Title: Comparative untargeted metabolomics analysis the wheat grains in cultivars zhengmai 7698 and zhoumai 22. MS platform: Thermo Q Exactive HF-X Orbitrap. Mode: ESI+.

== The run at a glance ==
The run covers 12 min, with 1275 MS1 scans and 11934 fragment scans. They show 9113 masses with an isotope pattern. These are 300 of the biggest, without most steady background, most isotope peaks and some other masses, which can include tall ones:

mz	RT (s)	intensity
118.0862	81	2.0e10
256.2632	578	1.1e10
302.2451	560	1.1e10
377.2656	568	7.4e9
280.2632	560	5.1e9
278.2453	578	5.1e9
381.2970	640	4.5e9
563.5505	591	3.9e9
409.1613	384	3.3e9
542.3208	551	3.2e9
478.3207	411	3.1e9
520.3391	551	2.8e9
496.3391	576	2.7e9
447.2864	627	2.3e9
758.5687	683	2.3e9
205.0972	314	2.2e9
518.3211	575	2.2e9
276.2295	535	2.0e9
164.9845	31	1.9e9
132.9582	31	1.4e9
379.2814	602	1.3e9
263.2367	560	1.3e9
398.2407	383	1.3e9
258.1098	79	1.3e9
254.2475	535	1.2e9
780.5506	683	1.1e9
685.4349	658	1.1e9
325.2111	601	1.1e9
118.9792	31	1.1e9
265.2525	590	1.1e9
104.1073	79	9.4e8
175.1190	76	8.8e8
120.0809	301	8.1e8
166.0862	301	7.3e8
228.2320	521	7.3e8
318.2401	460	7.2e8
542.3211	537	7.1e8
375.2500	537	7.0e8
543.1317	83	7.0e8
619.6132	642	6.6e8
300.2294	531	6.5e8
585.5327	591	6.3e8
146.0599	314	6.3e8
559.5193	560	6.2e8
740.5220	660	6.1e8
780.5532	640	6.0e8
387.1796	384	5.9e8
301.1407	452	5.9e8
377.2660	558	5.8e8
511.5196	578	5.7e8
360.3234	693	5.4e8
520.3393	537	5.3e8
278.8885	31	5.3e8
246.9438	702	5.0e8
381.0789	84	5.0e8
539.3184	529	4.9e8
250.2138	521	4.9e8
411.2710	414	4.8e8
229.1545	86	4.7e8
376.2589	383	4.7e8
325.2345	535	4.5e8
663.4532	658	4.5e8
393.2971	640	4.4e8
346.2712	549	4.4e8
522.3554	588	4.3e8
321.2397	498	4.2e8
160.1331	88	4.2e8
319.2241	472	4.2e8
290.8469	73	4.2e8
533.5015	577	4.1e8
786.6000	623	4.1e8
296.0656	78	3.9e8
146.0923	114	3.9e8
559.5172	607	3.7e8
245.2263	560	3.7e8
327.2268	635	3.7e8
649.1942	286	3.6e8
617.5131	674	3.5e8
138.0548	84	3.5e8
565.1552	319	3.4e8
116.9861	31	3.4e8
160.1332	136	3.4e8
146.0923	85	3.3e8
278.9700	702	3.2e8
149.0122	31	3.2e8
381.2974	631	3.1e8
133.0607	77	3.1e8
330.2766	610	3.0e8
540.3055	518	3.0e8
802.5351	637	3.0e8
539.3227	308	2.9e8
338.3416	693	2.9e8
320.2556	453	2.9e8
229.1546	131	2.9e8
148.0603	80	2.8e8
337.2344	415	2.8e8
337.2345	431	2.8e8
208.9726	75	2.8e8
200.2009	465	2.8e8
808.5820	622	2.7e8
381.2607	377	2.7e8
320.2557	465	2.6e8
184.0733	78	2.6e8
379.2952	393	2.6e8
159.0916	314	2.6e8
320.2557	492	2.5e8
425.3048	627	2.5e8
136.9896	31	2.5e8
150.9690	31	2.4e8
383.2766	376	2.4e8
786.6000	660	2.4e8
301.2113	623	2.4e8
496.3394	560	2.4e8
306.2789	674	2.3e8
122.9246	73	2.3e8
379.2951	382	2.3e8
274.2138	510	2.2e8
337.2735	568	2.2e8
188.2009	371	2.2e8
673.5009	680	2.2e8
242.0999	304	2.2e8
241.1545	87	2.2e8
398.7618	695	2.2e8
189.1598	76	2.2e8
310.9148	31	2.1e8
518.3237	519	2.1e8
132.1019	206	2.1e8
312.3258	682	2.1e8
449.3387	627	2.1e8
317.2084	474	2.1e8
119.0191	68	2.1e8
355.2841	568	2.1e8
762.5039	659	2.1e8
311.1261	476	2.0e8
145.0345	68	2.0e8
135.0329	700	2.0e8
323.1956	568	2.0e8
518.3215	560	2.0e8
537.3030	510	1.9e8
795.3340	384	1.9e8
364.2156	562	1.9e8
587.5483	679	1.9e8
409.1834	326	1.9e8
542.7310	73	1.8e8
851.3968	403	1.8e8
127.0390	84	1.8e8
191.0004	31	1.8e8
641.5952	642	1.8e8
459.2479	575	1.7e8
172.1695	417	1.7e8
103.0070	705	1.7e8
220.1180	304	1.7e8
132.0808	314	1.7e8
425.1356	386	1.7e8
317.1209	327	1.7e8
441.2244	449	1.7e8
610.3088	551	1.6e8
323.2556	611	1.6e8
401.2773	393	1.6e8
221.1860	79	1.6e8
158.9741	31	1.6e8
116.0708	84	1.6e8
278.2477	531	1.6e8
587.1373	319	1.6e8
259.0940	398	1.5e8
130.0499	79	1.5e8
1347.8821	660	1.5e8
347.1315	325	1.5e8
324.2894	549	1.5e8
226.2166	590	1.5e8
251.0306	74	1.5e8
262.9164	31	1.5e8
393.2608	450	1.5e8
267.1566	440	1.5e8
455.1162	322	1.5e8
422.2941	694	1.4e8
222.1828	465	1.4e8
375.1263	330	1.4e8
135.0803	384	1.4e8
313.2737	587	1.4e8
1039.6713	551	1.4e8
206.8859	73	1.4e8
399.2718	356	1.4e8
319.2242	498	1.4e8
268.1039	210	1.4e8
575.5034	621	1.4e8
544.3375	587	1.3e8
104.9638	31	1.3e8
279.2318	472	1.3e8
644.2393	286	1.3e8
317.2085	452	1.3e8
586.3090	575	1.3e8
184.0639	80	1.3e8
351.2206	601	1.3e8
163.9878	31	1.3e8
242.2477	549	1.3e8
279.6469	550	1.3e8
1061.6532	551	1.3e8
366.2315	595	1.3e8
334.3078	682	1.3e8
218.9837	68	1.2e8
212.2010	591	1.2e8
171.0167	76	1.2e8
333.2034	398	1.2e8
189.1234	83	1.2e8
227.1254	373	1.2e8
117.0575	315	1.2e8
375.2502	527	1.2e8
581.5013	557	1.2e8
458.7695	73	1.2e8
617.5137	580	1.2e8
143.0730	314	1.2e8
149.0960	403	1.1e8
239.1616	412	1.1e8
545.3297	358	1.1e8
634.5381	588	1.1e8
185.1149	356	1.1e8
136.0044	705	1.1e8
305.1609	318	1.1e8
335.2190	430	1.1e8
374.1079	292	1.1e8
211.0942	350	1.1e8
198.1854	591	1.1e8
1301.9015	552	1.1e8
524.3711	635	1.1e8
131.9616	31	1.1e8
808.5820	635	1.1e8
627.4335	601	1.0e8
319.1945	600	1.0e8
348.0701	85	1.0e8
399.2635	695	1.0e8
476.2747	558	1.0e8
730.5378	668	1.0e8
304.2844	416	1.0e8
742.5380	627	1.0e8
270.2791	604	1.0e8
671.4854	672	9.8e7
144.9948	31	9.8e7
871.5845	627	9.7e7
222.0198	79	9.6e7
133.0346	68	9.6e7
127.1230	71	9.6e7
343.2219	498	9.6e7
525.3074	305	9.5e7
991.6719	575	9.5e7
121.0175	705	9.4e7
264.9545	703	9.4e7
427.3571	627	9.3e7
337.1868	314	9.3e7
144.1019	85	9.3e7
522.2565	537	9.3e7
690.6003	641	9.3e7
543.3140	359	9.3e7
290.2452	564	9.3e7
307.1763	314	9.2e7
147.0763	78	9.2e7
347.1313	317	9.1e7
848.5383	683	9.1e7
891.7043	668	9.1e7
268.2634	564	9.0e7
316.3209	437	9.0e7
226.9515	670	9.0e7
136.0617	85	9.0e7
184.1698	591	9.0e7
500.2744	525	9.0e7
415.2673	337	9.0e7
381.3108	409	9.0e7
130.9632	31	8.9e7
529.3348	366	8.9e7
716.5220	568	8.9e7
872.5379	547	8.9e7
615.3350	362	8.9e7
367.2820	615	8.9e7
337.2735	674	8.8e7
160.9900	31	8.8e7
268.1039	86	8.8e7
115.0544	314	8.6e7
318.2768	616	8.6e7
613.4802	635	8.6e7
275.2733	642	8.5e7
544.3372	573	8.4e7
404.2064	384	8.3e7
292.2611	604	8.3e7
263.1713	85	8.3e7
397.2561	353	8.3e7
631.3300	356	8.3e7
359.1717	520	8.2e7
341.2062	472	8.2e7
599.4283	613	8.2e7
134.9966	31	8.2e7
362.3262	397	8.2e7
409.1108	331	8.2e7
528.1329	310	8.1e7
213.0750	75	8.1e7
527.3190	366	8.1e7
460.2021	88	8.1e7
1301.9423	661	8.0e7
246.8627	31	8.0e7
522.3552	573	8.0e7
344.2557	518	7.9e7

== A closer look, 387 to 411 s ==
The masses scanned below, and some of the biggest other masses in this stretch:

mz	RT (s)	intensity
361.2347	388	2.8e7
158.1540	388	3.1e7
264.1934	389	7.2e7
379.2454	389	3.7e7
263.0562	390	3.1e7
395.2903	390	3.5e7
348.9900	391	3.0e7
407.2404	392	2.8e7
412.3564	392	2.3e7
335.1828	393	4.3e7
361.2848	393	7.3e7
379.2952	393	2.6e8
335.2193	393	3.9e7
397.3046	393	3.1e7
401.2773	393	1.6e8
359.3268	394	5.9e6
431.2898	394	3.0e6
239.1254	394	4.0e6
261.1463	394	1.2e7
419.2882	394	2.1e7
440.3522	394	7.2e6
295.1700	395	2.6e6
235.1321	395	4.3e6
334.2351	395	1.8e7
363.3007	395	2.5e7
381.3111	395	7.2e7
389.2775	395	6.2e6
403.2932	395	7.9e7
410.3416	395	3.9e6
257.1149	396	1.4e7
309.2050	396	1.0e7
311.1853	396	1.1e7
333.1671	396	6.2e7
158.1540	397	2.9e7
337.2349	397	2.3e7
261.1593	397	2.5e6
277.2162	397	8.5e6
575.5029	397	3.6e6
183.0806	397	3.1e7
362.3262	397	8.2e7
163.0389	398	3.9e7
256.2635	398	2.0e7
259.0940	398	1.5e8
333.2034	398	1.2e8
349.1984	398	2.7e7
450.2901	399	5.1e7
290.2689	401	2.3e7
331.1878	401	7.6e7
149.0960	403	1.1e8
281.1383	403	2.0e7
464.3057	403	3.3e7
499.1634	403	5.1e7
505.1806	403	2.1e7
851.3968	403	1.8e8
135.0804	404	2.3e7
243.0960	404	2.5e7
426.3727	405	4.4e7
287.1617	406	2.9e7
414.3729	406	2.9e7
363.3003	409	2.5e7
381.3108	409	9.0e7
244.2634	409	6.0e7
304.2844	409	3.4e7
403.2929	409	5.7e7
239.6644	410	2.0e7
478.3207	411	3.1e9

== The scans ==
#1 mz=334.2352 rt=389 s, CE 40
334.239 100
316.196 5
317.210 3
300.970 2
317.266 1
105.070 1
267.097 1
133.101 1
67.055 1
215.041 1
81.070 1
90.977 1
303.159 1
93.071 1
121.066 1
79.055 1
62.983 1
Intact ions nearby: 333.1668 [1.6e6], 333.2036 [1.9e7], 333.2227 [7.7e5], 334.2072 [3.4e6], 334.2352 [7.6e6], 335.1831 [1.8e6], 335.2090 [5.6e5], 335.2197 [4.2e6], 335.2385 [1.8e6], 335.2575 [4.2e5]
Precursor loses NH3 to 317.210. Low-mass fragments fit 133.101 C10H13+, 105.070 C8H9+, 93.071 C7H9+, 81.070 C6H9+, 79.055 C6H7+, 67.055 C5H7+. No confident formula. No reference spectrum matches.

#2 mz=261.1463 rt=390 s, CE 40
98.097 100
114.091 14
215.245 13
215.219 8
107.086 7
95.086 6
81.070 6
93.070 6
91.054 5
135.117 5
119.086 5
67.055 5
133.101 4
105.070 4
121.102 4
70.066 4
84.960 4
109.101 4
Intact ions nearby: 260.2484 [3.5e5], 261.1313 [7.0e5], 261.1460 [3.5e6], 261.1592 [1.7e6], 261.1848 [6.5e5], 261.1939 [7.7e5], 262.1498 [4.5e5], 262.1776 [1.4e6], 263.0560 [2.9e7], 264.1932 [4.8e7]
Low-mass fragments fit 114.091 C6H12NO+, 107.086 C8H11+, 98.097 C6H12N+, 95.086 C7H11+, 93.070 C7H9+, 91.054 C7H7+, 81.070 C6H9+. No confident formula. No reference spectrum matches. The spectrum may be mixed.

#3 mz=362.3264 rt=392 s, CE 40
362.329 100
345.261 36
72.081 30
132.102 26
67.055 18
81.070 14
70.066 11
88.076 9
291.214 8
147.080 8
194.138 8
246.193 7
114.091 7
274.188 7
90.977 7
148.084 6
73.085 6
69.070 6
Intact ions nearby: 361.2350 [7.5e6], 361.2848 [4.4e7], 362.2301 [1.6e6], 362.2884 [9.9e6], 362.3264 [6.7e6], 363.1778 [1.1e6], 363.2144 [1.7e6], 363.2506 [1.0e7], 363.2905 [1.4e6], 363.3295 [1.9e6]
Ion C20H44NO4+, likely [M]+ of C20H44NO4; structure open. Class: Organooxygen compounds. A better scan would help confirm this. The spectrum may be mixed.
Annotated peaks: 67.055 C5H7+ | 69.070 C5H9+ | 70.066 C4H8N+ | 72.081 C4H10N+ | 81.070 C6H9+ | 88.076 C4H10NO+ | 114.091 C6H12NO+ | 132.102 C6H14NO2+ | 362.329 precursor
Ranked candidates for C20H44NO4 [M]+: CCCCCCCCCCCC[N+](CCO)(CCO)CCOCCO (in silico), p=17% | other, p=83%

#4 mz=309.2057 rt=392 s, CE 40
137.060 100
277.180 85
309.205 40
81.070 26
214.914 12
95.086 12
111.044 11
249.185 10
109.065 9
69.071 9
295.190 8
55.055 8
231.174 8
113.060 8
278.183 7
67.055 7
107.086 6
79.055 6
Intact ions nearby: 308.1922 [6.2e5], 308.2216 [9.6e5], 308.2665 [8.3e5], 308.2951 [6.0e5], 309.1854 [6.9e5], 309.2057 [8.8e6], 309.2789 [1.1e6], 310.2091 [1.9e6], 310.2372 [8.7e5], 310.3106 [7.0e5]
Ion formula C18H29O4+; adduct and structure open.
Annotated peaks: 55.055 C4H7+ | 67.055 C5H7+ | 69.071 C5H9+ | 79.055 C6H7+ | 81.070 C6H9+ | 95.086 C7H11+ | 107.086 C8H11+ | 109.065 C7H9O+ | 111.044 C6H7O2+ (C12H22O2 lost) | 113.060 C6H9O2+ (C12H20O2 lost) | 137.060 C8H9O2+ (C10H20O2 lost) | 231.174 C16H23O+ (C2H6O3 lost) | 249.185 C16H25O2+ (C2H4O2 lost) | 277.180 C17H25O3+ (CH4O lost) | 309.205 precursor

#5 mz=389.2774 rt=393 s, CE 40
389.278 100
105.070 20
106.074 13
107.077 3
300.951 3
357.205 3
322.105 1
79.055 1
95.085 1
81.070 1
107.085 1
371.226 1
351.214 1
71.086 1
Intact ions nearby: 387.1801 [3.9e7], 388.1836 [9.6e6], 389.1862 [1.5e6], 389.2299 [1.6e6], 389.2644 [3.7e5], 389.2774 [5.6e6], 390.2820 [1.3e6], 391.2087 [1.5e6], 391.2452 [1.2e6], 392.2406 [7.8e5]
Low-mass fragments fit 105.070 C8H9+. Candidate ion formulas, none certain: C21H38N2NaO3+, score 0.13. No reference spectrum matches.

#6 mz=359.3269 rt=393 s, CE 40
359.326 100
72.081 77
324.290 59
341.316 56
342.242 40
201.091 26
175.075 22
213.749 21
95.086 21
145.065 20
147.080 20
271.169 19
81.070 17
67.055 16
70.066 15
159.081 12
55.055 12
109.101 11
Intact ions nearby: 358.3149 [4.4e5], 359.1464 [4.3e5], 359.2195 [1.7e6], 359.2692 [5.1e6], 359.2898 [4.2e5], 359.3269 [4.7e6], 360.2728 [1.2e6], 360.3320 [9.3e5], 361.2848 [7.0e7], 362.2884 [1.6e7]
Ion C20H43N2O3+, likely [M+H]+ of C20H42N2O3; structure open. The spectrum may be mixed.
Annotated peaks: 55.055 C4H7+ | 67.055 C5H7+ | 70.066 C4H8N+ | 72.081 C4H10N+ | 81.070 C6H9+ | 95.086 C7H11+ | 109.101 C8H13+ | 147.080 C10H11O+ | 324.290 C20H38NO2+ (H2O + NH3 lost) | 341.316 C20H41N2O2+ (H2O lost) | 359.326 precursor

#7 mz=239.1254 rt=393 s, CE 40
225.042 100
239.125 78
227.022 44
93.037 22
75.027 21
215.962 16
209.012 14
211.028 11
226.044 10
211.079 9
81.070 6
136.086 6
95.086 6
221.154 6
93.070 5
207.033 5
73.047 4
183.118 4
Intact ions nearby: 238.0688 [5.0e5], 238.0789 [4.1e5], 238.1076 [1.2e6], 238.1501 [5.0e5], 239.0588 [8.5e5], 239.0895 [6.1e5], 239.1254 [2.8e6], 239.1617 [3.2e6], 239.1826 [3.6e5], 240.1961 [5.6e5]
Reads as siloxane background ion. The spectrum may be mixed.

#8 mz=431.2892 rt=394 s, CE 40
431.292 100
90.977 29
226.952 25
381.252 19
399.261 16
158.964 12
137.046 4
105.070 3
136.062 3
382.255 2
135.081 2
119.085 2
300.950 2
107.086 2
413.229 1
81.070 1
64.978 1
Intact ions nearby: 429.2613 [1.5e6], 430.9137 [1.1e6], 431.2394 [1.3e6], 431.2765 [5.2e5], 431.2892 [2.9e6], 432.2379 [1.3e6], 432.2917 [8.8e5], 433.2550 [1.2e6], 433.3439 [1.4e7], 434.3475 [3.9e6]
Low-mass fragments fit 137.046 C5H5N4O+, 136.062 C5H6N5+, 135.081 C9H11O+, 119.085 C9H11+, 107.086 C8H11+, 105.070 C8H9+. No confident formula. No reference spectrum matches. The spectrum may be mixed.

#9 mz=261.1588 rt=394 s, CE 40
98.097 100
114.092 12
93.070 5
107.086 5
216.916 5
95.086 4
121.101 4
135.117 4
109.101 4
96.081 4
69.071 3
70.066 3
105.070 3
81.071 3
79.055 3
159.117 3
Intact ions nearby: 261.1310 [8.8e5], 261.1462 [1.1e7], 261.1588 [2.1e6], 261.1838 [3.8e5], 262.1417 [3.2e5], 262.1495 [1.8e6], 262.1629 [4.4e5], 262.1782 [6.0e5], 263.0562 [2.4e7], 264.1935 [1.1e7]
Ion C15H21N2O2+, likely [M+H]+ of C15H20N2O2; structure open.
Annotated peaks: 93.070 C7H9+ (C8H12N2O2 lost) | 95.086 C7H11+ (C8H10N2O2 lost) | 98.097 C6H12N+ (C9H9NO2 lost) | 107.086 C8H11+ (C7H10N2O2 lost) | 114.092 C6H12NO+ (C9H9NO lost)

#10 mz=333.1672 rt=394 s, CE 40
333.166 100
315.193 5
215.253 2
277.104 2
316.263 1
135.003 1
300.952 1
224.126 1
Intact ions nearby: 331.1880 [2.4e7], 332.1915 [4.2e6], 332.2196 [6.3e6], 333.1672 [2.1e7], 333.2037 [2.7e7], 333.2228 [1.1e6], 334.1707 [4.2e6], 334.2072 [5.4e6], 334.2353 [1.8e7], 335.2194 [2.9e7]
Ion formula C17H26NaO5+; adduct and structure open. Another ion of the same compound would help confirm this. The spectrum may be mixed.

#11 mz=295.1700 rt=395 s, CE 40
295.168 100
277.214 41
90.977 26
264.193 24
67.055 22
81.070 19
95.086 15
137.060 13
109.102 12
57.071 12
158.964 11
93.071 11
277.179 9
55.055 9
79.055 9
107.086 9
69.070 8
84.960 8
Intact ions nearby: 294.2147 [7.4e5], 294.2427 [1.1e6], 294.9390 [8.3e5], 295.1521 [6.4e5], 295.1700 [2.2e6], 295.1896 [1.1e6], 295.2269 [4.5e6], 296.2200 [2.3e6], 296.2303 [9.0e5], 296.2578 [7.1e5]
Low-mass fragments fit 109.102 C8H13+, 107.086 C8H11+, 95.086 C7H11+, 93.071 C7H9+, 81.070 C6H9+, 79.055 C6H7+, 69.070 C5H9+, 67.055 C5H7+, 57.071 C4H9+, 55.055 C4H7+. No confident formula. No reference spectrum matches. The spectrum may be mixed.

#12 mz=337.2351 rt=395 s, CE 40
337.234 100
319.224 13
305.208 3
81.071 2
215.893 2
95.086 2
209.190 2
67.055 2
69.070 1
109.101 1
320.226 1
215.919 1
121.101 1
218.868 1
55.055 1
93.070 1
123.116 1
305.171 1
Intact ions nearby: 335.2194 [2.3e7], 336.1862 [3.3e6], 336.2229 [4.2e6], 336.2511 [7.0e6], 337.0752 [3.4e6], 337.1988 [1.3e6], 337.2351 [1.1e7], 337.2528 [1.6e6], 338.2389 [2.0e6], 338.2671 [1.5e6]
Precursor loses H2O to 319.224. Low-mass fragments fit 121.101 C9H13+, 109.101 C8H13+, 95.086 C7H11+, 93.070 C7H9+, 81.071 C6H9+, 69.070 C5H9+, 67.055 C5H7+, 55.055 C4H7+. No confident formula. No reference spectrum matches.

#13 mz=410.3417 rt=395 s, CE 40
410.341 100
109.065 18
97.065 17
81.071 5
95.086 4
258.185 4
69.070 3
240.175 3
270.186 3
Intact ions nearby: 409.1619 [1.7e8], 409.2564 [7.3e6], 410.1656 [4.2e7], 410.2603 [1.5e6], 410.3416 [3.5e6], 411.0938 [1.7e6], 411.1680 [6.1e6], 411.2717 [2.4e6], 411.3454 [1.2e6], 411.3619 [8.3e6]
Ion C28H44NO+, likely [M+H]+ of C28H43NO; structure open.
Annotated peaks: 69.070 C5H9+ | 81.071 C6H9+ | 95.086 C7H11+ | 97.065 C6H9O+ | 109.065 C7H9O+ | 240.175 C17H22N+ (C11H22O lost) | 270.186 C18H24NO+ (C10H20 lost) | 410.341 precursor
Ranked candidates for C28H43NO [M+H]+: CC(=CN1CCCCC1C)C1CCC2C3CCC4=CC(=O)CCC4(C)C3CCC12C, p=20% | CC1CCC2(C)C(C)C3C(CC4C5CCC6=CC(=O)CCC6(C)C5CCC43C)N2C1 (in silico), p=9% | CC(CCCCCC#N)CC1CC2=CC(=O)CCC2(C)C2CCC3(C)CCCC3C12, p=7% | C=C(CCC(C)C1CCN=C2C3=C(CCC21C)C1(C)CCC(=O)CC1CC3)C(C)C, p=6% | other, p=58%

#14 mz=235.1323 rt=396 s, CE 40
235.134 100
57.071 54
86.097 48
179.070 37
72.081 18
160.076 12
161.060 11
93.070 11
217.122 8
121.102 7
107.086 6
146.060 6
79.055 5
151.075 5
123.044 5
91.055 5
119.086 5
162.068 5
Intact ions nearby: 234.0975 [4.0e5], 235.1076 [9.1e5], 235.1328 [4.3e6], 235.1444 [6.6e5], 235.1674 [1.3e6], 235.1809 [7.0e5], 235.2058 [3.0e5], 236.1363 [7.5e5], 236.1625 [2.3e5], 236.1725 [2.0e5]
Precursor loses H2O to 217.122, C4H8 to 179.070. Low-mass fragments fit 123.044 C7H7O2+, 121.102 C9H13+, 119.086 C9H11+, 107.086 C8H11+, 93.070 C7H9+, 91.055 C7H7+, 86.097 C5H12N+, 79.055 C6H7+, 72.081 C4H10N+, 57.071 C4H9+. No confident formula. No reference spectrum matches.

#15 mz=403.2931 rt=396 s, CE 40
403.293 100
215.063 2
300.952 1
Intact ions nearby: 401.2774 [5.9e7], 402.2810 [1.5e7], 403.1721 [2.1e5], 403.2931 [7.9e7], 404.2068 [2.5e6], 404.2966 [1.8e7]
Ion formula C22H40N2NaO3+; adduct and structure open. A better scan would help confirm this.

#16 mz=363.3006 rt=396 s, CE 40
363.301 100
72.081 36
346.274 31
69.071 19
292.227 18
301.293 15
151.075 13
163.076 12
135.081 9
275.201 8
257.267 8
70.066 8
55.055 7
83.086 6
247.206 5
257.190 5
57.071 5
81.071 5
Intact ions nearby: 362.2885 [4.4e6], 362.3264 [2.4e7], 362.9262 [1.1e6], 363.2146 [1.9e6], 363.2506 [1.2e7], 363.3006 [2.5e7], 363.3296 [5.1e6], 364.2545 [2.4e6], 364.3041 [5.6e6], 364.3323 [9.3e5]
Ion formula probably C22H39N2O2+.
Annotated peaks: 55.055 C4H7+ | 57.071 C4H9+ | 69.071 C5H9+ | 70.066 C4H8N+ | 72.081 C4H10N+ | 81.071 C6H9+ | 83.086 C6H11+ | 135.081 C9H11O+ | 151.075 C9H11O2+ | 163.076 C10H11O2+ | 247.206 C17H27O+ (C5H12N2O lost) | 275.201 C18H27O2+ (C4H12N2 lost) | 292.227 C18H30NO2+ (C4H9N lost) | 346.274 C22H36NO2+ (NH3 lost) | 363.301 precursor

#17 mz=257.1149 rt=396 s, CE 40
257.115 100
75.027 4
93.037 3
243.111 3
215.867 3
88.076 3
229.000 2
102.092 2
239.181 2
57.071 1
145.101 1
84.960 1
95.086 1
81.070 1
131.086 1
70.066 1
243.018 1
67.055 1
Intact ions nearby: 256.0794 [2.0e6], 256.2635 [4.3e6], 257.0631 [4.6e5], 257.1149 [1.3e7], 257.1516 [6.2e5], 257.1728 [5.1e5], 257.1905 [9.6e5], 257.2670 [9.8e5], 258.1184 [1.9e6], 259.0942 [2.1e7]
Low-mass fragments fit 131.086 C10H11+, 102.092 C5H12NO+, 95.086 C7H11+, 88.076 C4H10NO+, 81.070 C6H9+, 70.066 C4H8N+, 67.055 C5H7+. No confident formula. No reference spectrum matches.

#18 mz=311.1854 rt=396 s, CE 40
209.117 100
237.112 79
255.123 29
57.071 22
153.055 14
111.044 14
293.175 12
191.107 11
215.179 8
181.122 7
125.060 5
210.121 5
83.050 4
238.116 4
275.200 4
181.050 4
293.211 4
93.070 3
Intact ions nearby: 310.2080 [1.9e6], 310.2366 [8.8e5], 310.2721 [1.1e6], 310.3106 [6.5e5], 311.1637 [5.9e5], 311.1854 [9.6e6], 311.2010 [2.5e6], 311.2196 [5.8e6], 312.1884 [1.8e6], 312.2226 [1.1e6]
Ion C17H27O5+, likely [M+H]+ of C17H26O5; structure open. The spectrum may be mixed.
Annotated peaks: 57.071 C4H9+ | 83.050 C5H7O+ | 111.044 C6H7O2+ | 125.060 C7H9O2+ (C10H18O3 lost) | 153.055 C8H9O3+ (C9H18O2 lost) | 181.050 C9H9O4+ (C8H18O lost) | 181.122 C11H17O2+ (C6H10O3 lost) | 191.107 C12H15O2+ (C5H12O3 lost) | 209.117 C12H17O3+ (C5H10O2 lost) | 237.112 C13H17O4+ (C4H10O lost) | 255.123 C13H19O5+ (C4H8 lost) | 293.175 C17H25O4+ (H2O lost)

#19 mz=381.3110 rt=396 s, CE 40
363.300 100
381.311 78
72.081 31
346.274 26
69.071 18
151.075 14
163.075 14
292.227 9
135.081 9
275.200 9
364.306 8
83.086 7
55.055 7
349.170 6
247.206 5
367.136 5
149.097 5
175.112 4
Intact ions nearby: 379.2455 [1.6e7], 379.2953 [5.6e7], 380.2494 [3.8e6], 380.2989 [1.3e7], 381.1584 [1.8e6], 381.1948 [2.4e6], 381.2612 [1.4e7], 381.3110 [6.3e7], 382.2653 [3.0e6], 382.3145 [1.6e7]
Ion formula probably C22H41N2O3+.
Annotated peaks: 55.055 C4H7+ | 69.071 C5H9+ | 72.081 C4H10N+ | 83.086 C6H11+ | 135.081 C9H11O+ | 149.097 C10H13O+ | 151.075 C9H11O2+ | 163.075 C10H11O2+ | 175.112 C12H15O+ | 247.206 C17H27O+ (C5H14N2O2 lost) | 292.227 C18H30NO2+ (C4H11NO lost) | 346.274 C22H36NO2+ (H2O + NH3 lost) | 363.300 C22H39N2O2+ (H2O lost) | 381.311 precursor

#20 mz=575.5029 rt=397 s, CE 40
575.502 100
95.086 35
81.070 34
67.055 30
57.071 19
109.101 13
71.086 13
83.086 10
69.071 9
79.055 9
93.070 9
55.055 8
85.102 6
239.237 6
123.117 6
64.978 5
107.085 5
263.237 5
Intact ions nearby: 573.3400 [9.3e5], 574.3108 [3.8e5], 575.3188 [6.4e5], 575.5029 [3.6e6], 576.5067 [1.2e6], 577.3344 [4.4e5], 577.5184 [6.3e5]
Ion C37H67O4+, likely [M+H-H2O]+ of C37H68O5; structure open.
Annotated peaks: 55.055 C4H7+ | 57.071 C4H9+ | 67.055 C5H7+ | 69.071 C5H9+ | 71.086 C5H11+ | 79.055 C6H7+ | 81.070 C6H9+ | 83.086 C6H11+ | 85.102 C6H13+ | 93.070 C7H9+ | 95.086 C7H11+ | 107.085 C8H11+ | 109.101 C8H13+ | 123.117 C9H15+ | 239.237 C16H31O+ | 263.237 C18H31O+ | 575.502 precursor

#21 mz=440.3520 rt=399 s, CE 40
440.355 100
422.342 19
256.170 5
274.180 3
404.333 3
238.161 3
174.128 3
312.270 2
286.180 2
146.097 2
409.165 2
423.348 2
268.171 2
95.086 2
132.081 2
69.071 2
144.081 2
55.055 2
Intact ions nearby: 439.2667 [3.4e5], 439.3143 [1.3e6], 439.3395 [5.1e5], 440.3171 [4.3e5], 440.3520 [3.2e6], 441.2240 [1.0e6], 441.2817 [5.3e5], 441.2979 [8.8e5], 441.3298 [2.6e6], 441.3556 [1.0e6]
Ion formula C29H46NO2+; adduct and structure open. Another ion of the same compound would help confirm this.
Annotated peaks: 55.055 C4H7+ | 69.071 C5H9+ | 95.086 C7H11+ | 132.081 C9H10N+ | 144.081 C10H10N+ | 146.097 C10H12N+ | 174.128 C12H16N+ | 238.161 C17H20N+ | 256.170 C17H22NO+ (C12H24O lost) | 268.171 C18H22NO+ (C11H24O lost) | 274.180 C17H24NO2+ (C12H22 lost) | 286.180 C18H24NO2+ (C11H22 lost) | 312.270 C22H34N+ (C7H12O2 lost) | 404.333 C29H42N+ (2 H2O lost) | 422.342 C29H44NO+ (H2O lost) | 440.355 precursor

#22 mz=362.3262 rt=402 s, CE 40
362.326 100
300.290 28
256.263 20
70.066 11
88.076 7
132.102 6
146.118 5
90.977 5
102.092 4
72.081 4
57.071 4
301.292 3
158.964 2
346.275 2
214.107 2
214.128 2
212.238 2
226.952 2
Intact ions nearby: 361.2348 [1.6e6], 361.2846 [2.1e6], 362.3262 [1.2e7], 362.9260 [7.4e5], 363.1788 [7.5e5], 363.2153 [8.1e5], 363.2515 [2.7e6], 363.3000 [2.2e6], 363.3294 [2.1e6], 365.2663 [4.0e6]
Ion formula C20H44NO4+; adduct and structure open. Class: Organonitrogen compounds.
Annotated peaks: 57.071 C4H9+ | 70.066 C4H8N+ | 72.081 C4H10N+ | 88.076 C4H10NO+ | 102.092 C5H12NO+ | 132.102 C6H14NO2+ | 146.118 C7H16NO2+ | 212.238 C14H30N+ (C6H14O4 lost) | 256.263 C16H34NO+ (C4H10O3 lost) | 300.290 C18H38NO2+ (C2H6O2 lost) | 362.326 precursor

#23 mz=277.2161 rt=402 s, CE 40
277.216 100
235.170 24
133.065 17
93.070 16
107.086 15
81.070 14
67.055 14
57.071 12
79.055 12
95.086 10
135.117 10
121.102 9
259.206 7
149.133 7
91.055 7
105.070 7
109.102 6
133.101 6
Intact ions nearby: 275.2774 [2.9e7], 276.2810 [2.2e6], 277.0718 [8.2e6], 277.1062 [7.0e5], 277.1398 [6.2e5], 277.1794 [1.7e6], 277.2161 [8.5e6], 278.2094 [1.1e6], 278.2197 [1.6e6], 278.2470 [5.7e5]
Ion formula C18H29O2+; adduct and structure open.
Annotated peaks: 57.071 C4H9+ | 67.055 C5H7+ | 79.055 C6H7+ (C12H22O2 lost) | 81.070 C6H9+ (C12H20O2 lost) | 91.055 C7H7+ (C11H22O2 lost) | 93.070 C7H9+ (C11H20O2 lost) | 95.086 C7H11+ (C11H18O2 lost) | 105.070 C8H9+ (C10H20O2 lost) | 107.086 C8H11+ (C10H18O2 lost) | 109.102 C8H13+ (C10H16O2 lost) | 121.102 C9H13+ (C9H16O2 lost) | 133.065 C9H9O+ (C9H20O lost) | 133.101 C10H13+ (C8H16O2 lost) | 135.117 C10H15+ (C8H14O2 lost) | 149.133 C11H17+ (C7H12O2 lost) | 235.170 C15H23O2+ (C3H6 lost) | 259.206 C18H27O+ (H2O lost) | 277.216 precursor

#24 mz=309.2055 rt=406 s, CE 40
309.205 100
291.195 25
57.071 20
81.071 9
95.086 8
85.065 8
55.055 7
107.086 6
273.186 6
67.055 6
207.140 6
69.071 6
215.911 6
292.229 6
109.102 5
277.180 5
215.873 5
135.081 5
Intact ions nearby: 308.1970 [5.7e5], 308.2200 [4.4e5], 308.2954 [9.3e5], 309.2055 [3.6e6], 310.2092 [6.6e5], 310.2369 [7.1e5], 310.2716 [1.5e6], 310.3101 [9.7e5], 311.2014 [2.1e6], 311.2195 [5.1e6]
Precursor loses H2O to 291.195, CH4O to 277.180, 2 H2O to 273.186. Low-mass fragments fit 135.081 C9H11O+, 109.102 C8H13+, 107.086 C8H11+, 95.086 C7H11+, 85.065 C5H9O+, 81.071 C6H9+, 69.071 C5H9+, 57.071 C4H9+. No confident formula. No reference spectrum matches.

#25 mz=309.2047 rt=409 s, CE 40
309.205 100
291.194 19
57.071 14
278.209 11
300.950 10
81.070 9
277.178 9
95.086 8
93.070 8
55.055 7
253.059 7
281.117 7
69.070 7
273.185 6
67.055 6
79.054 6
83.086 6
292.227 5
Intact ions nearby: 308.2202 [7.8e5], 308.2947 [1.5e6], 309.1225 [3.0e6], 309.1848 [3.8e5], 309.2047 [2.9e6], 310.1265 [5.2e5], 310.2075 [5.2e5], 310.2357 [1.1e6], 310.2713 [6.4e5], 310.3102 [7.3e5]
Ion formula probably C18H29O4+. A better scan would help confirm this. The spectrum may be mixed.
Annotated peaks: 55.055 C4H7+ | 57.071 C4H9+ | 67.055 C5H7+ | 69.070 C5H9+ | 79.054 C6H7+ | 81.070 C6H9+ | 83.086 C6H11+ | 93.070 C7H9+ | 95.086 C7H11+ | 273.185 C18H25O2+ (2 H2O lost) | 309.205 precursor

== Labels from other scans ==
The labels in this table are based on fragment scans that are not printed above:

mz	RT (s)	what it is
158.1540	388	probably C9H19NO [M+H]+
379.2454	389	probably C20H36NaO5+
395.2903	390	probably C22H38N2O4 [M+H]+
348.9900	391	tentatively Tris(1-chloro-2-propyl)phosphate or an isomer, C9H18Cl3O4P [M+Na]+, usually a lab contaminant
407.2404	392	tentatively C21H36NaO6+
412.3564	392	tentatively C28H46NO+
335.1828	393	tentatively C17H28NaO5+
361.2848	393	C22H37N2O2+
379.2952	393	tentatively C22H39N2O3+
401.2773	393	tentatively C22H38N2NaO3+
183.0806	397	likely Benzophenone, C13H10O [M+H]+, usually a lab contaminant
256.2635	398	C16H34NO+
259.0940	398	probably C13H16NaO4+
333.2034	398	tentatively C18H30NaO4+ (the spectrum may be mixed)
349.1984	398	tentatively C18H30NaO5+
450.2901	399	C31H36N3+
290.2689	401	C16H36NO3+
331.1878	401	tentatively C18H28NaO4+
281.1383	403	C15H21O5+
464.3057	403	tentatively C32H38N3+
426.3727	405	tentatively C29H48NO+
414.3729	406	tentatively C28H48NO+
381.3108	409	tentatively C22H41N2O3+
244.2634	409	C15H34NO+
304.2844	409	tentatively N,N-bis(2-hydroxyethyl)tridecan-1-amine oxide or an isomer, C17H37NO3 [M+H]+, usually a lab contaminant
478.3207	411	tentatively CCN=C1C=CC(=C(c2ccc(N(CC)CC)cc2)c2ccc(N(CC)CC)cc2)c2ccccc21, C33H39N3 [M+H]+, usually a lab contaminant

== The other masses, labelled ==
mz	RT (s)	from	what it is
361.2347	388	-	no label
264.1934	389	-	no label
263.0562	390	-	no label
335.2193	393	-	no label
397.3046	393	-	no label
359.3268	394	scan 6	probably C20H42N2O3 [M+H]+ (the spectrum may be mixed)
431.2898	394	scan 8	no label
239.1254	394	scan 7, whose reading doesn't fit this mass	no label
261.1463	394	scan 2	no label
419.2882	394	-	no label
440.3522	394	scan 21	probably C29H46NO2+
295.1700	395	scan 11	no label
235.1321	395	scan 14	no label
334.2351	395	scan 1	no label
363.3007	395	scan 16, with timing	probably [M+H-H2O]+ of the molecule that gives 381.3111 (tentatively C22H40N2O3)
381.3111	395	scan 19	tentatively C22H41N2O3+, which with 403.2932 and 363.3007 fits [M+H]+ of C22H40N2O3
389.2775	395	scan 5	no label
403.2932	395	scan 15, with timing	probably [M+Na]+ of the molecule that gives 381.3111 (tentatively C22H40N2O3)
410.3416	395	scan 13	probably C28H43NO [M+H]+
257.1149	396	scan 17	no label
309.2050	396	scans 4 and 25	C18H29O4+
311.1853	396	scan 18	probably C17H26O5 [M+H]+ (the spectrum may be mixed)
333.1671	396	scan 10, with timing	probably [M+Na]+ of the molecule that gives 311.1853 (C17H26O5)
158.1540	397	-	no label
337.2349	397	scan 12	no label
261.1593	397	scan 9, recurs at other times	probably C15H20N2O2 [M+H]+ (perhaps background, or a peak's tail)
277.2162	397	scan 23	C18H29O2+
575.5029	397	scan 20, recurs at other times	probably C37H68O5 [M+H-H2O]+ (perhaps background, or a peak's tail)
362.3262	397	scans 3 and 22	probably C20H44NO4 [M]+ (the spectrum may be mixed)
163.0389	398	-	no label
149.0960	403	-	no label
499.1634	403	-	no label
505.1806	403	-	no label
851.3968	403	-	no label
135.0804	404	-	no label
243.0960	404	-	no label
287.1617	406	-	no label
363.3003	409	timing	probably [M+H-H2O]+ of the molecule that gives 381.3108 (tentatively C22H40N2O3)
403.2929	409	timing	probably [M+Na]+ of the molecule that gives 381.3108 (tentatively C22H40N2O3)
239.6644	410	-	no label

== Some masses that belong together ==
- At 395 s, 3 masses probably come from one molecule, C22H40N2O3: 381.3111 [M+H]+, 403.2932 [M+Na]+ and 363.3007 [M+H-H2O]+.
- At 396 s, 2 masses probably come from one molecule, C17H26O5: 311.1853 [M+H]+ and 333.1671 [M+Na]+.
- At 409 s, 3 masses probably come from one molecule, C22H40N2O3: 381.3108 [M+H]+, 403.2929 [M+Na]+ and 363.3003 [M+H-H2O]+.